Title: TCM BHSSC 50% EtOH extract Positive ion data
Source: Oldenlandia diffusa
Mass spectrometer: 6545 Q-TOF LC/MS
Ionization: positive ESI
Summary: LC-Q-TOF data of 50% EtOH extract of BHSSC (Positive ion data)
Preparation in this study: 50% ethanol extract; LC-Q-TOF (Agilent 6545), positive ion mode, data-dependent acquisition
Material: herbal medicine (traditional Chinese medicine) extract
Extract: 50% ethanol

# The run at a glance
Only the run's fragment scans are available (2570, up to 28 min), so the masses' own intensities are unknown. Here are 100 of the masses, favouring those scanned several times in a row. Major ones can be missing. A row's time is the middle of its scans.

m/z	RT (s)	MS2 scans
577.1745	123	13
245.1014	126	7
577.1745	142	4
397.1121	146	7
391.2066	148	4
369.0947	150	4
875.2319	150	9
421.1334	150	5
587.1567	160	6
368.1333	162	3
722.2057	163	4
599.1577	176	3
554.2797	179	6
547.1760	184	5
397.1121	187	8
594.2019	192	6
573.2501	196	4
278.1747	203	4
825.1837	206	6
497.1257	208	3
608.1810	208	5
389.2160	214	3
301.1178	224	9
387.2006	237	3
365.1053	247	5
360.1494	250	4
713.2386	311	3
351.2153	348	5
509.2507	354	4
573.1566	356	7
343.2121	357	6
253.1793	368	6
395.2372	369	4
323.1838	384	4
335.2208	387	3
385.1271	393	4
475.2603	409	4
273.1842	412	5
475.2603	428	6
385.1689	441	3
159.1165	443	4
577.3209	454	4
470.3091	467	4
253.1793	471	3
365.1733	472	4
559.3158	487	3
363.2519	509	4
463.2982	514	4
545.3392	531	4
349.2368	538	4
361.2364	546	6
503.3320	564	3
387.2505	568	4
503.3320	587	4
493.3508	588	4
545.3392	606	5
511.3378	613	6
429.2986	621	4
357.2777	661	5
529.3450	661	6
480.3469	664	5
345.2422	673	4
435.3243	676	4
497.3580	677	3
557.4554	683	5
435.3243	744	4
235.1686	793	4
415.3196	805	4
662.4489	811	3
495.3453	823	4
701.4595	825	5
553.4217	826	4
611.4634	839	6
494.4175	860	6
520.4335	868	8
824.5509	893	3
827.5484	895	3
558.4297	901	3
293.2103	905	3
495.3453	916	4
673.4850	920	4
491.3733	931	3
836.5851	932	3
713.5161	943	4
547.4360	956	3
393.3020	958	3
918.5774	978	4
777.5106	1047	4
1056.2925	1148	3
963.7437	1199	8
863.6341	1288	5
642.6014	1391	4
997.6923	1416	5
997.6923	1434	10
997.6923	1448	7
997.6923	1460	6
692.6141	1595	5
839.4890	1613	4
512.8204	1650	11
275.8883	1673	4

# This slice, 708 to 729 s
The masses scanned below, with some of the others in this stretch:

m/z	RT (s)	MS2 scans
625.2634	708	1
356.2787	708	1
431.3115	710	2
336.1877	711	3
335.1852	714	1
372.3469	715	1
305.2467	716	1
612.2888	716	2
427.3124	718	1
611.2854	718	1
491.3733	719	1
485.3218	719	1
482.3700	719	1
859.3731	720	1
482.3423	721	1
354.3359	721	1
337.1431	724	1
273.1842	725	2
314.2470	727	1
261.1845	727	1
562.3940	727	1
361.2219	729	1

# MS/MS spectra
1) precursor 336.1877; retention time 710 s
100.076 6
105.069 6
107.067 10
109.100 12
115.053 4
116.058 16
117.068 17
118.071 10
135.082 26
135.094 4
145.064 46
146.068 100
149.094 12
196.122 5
Ion formula probably C19H27O5+. The selected precursor is its M+1 isotope peak.

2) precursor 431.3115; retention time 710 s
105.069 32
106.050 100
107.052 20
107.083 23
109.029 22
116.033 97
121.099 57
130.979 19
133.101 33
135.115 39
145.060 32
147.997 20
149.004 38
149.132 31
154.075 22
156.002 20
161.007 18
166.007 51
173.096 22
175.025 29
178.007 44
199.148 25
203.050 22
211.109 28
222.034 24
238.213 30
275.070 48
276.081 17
Fragments with one fitting formula: 149.132 C11H17+, 133.101 C10H13+, 116.033 C4H6NO3+, 109.029 C6H5O2+, 106.050 C3H8NO3+. No confident formula. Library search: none.

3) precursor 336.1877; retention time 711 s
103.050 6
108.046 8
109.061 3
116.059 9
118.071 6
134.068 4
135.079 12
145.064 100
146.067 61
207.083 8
Likely formula C19H26O5 ([M+H]+, ion C19H27O5+). The selected precursor is its M+1 isotope peak.

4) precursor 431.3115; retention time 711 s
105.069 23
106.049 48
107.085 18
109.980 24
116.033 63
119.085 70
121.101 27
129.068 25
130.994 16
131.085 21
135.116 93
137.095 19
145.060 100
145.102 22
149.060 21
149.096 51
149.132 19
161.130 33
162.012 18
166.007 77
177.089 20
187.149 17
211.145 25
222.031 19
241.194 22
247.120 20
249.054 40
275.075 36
Fragments with one fitting formula: 149.132 C11H17+, 145.102 C11H13+, 131.085 C10H11+, 121.101 C9H13+, 116.033 C4H6NO3+, 106.049 C3H8NO3+, 105.069 C8H9+. No confident formula. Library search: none.

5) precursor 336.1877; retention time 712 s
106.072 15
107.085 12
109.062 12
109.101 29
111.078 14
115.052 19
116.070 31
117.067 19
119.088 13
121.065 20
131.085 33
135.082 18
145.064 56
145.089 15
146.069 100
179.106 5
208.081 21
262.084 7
Ion formula probably C19H27O5+. The selected precursor is its M+1 isotope peak.

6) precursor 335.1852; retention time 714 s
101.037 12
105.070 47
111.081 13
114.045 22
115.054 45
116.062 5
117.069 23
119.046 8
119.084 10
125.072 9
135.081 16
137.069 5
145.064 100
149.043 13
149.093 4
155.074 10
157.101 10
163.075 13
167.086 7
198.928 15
Likely formula C19H26O5 ([M+H]+, ion C19H27O5+).
Annotated peaks:
101.037 = C8H5+
105.070 = C8H9+
111.081 = C7H11O+
115.054 = C9H7+
117.069 = C9H9+
119.084 = C9H11+
135.081 = C9H11O+
145.064 = C10H9O+
149.043 = C5H9O5+
157.101 = C12H13+
163.075 = C10H11O2+
167.086 = C13H11+
Candidates for C19H26O5 [M+H]+, with the chance of each:
CCC(C)C(=O)OCC1(c2ccc(C)cc2OC(=O)C(C)C)CO1: 0.18
CCC(C)C(=O)Oc1cc(C)ccc1C1(COC(=O)C(C)C)CO1: 0.08
Cc1ccc(C2(COC(=O)CC(C)C)CO2)c(OC(=O)C(C)C)c1: 0.06
not listed: 0.68

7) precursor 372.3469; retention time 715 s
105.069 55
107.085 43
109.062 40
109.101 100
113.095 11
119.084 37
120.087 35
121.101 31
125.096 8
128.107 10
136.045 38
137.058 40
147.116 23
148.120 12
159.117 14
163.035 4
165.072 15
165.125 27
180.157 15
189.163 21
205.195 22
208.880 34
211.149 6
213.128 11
Fragments with one fitting formula: 159.117 C12H15+, 121.101 C9H13+, 109.101 C8H13+, 107.085 C8H11+, 105.069 C8H9+. Tentative formulas, best first: C22H46NO3+, score 0.42. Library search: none.

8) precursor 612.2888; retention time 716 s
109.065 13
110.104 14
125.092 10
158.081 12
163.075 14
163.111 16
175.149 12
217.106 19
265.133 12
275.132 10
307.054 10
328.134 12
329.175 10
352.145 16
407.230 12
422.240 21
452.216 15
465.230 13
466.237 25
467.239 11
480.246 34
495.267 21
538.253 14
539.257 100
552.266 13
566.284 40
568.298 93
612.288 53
Neutral losses: CO2 to 568.298, CH2O2 to 566.284, C2H4O2 to 552.266, C5H8O4 to 480.246. No confident formula. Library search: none.

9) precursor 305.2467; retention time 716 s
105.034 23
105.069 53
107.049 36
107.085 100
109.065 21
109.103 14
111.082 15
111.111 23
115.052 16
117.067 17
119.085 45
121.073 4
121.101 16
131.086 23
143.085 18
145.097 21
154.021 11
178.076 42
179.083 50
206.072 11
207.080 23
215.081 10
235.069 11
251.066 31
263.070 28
Likely formula C20H32O2 ([M+H]+, ion C20H33O2+).
Annotated peaks:
105.034 = C7H5O+
105.069 = C8H9+
107.049 = C7H7O+
107.085 = C8H11+
109.065 = C7H9O+
119.085 = C9H11+
121.101 = C9H13+
131.086 = C10H11+
143.085 = C11H11+

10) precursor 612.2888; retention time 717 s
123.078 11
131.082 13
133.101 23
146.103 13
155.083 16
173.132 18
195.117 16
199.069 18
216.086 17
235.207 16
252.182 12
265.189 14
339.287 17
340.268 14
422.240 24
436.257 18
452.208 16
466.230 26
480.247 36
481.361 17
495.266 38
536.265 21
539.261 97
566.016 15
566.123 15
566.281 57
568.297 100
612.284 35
Neutral losses: CO2 to 568.297, CH2O2 to 566.281, C5H8O4 to 480.247, C6H10O4 to 466.230. Fragments with one fitting formula: 173.132 C13H17+, 133.101 C10H13+. Tentative formulas, best first: C32H42N3O9+, score 0.12. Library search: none.

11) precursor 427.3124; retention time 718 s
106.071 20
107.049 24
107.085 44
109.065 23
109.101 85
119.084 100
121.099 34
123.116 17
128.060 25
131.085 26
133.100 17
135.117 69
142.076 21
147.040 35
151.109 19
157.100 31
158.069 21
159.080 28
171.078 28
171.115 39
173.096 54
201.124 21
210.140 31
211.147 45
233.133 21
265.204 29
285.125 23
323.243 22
Fragments with one fitting formula: 135.117 C10H15+, 133.100 C10H13+, 131.085 C10H11+, 109.101 C8H13+. No confident formula. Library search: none.

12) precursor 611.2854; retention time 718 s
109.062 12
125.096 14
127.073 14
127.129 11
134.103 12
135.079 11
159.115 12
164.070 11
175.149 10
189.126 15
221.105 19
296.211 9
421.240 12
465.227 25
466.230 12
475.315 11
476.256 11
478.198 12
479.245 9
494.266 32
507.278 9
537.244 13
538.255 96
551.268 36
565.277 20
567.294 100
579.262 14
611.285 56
Ion formula probably C35H39N4O6+.
Annotated peaks:
125.096 = C8H13O+
135.079 = C9H11O+
159.115 = C12H15+
164.070 = C9H10NO2+
175.149 = C13H19+
189.126 = C13H17O+
221.105 = C15H13N2+
296.211 = C19H26N3+
465.227 = C29H29N4O2+
479.245 = C30H31N4O2+
507.278 = C32H35N4O2+
537.244 = C32H33N4O4+ loss of C3H6O2
538.255 = C34H36NO5+ loss of CH3N3O
551.268 = C33H35N4O4+ loss of C2H4O2
565.277 = C34H37N4O4+ loss of CH2O2
567.294 = C34H39N4O4+ loss of CO2
579.262 = C34H35N4O5+ loss of CH4O
611.285 = C35H39N4O6+ precursor

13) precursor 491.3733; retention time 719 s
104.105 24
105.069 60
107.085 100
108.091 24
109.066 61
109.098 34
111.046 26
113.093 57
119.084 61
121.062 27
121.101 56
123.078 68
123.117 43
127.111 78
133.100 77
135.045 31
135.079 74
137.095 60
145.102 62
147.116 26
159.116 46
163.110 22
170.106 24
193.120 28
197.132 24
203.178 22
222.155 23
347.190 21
Ion formula probably C30H51O5+.
Annotated peaks:
105.069 = C8H9+
107.085 = C8H11+
109.066 = C7H9O+
119.084 = C9H11+
121.101 = C9H13+
123.117 = C9H15+
127.111 = C8H15O+
133.100 = C10H13+
135.045 = C8H7O2+
135.079 = C9H11O+
137.095 = C9H13O+
145.102 = C11H13+
147.116 = C11H15+
159.116 = C12H15+
163.110 = C11H15O+
193.120 = C12H17O2+
197.132 = C15H17+
203.178 = C15H23+

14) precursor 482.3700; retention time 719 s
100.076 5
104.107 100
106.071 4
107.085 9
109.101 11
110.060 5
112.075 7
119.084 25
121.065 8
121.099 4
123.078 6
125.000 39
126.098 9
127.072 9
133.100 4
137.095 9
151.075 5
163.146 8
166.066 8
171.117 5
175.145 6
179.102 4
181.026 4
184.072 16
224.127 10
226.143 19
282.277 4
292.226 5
Fragments with one fitting formula: 109.101 C8H13+, 107.085 C8H11+, 104.107 C5H14NO+, 100.076 C5H10NO+. Possible markers: 104.107 (choline). No confident formula. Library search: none.

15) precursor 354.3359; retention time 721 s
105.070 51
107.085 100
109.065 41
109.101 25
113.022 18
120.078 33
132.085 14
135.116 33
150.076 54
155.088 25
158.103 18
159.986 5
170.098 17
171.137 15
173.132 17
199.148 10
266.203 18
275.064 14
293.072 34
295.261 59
Neutral losses: C3H9N to 295.261. Fragments with one fitting formula: 109.101 C8H13+, 107.085 C8H11+, 105.070 C8H9+. No confident formula. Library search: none.

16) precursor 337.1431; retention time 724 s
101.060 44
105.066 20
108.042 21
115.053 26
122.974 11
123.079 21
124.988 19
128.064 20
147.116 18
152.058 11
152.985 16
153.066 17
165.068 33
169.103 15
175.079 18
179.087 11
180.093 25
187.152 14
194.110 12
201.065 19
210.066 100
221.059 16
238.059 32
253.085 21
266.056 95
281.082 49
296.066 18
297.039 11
Ion formula probably C21H21O4+.
Annotated peaks:
101.060 = C5H9O2+
115.053 = C9H7+
147.116 = C11H15+
221.059 = C15H9O2+
253.085 = C16H13O3+ loss of C5H8O
281.082 = C17H13O4+ loss of C4H8

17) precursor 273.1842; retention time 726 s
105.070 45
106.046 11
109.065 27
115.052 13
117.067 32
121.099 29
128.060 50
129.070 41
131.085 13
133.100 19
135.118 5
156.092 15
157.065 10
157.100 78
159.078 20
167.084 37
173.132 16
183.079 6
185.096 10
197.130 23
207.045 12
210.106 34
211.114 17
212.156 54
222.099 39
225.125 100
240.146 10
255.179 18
[M+H]+ of C18H24O2, probably Galaxolidone, CC1COC(=O)c2cc3c(cc21)C(C)(C)C(C)C3(C)C.
Annotated peaks:
105.070 = C8H9+
109.065 = C7H9O+
121.099 = C9H13+
129.070 = C10H9+
131.085 = C10H11+
133.100 = C10H13+
157.065 = C11H9O+
157.100 = C12H13+
173.132 = C13H17+
185.096 = C13H13O+ loss of C5H12O
225.125 = C16H17O+
Candidates for C18H24O2 [M+H]+, with the chance of each:
Galaxolidone, CC1COC(=O)c2cc3c(cc21)C(C)(C)C(C)C3(C)C: 0.72
not listed: 0.28

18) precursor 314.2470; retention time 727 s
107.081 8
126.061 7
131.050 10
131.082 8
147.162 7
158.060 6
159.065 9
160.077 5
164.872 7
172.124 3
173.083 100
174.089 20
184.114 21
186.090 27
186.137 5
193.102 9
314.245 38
Tentative formulas, best first: C21H32NO+, score 0.43. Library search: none.

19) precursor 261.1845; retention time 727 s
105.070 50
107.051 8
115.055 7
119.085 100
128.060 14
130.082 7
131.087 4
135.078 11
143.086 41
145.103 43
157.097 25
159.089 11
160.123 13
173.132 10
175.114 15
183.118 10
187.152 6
Ion formula probably C17H25O2+.
Annotated peaks:
105.070 = C8H9+
115.055 = C9H7+
119.085 = C9H11+
143.086 = C11H11+
173.132 = C13H17+ loss of C4H8O2
183.118 = C14H15+

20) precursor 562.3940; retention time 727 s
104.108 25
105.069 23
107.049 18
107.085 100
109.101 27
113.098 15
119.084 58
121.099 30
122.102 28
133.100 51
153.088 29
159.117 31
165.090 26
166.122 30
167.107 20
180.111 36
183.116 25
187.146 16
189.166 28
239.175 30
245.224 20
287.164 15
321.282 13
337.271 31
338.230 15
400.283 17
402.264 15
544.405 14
Tentatively Galaxolidone, CC1COC(=O)c2cc3c(cc21)C(C)(C)C(C)C3(C)C (C18H24O2, [2M+NH4]+). Another ion of the same compound would help confirm this.
Annotated peaks:
104.108 = C5H14NO+
105.069 = C8H9+
107.049 = C7H7O+
107.085 = C8H11+
109.101 = C8H13+
119.084 = C9H11+
121.099 = C9H13+
133.100 = C10H13+
159.117 = C12H15+
165.090 = C10H13O2+
166.122 = C10H16NO+
167.107 = C10H15O2+
183.116 = C14H15+
187.146 = C14H19+
245.224 = C18H29+
287.164 = C18H23O3+
337.271 = C21H37O3+
338.230 = C19H32NO4+
400.283 = C25H38NO3+
402.264 = C24H36NO4+

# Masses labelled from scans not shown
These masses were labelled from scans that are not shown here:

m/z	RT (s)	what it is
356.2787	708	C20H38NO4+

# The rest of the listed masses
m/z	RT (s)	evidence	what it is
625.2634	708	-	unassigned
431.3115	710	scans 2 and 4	unassigned
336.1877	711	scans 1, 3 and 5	perhaps an isotope peak of C19H27O5+
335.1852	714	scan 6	probably C19H26O5 [M+H]+
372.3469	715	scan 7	unassigned
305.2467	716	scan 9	probably C20H32O2 [M+H]+
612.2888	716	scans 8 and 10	unassigned
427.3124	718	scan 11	unassigned
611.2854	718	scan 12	tentatively C35H39N4O6+
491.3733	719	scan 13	tentatively C30H51O5+
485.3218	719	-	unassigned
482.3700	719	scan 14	unassigned
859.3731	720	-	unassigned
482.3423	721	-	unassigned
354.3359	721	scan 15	unassigned
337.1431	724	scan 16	tentatively C21H21O4+
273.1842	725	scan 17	likely Galaxolidone, C18H24O2 [M+H]+, usually a lab contaminant
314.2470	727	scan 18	unassigned
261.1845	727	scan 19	tentatively C17H25O2+
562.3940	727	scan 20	tentatively Galaxolidone, C18H24O2 [2M+NH4]+, usually a lab contaminant
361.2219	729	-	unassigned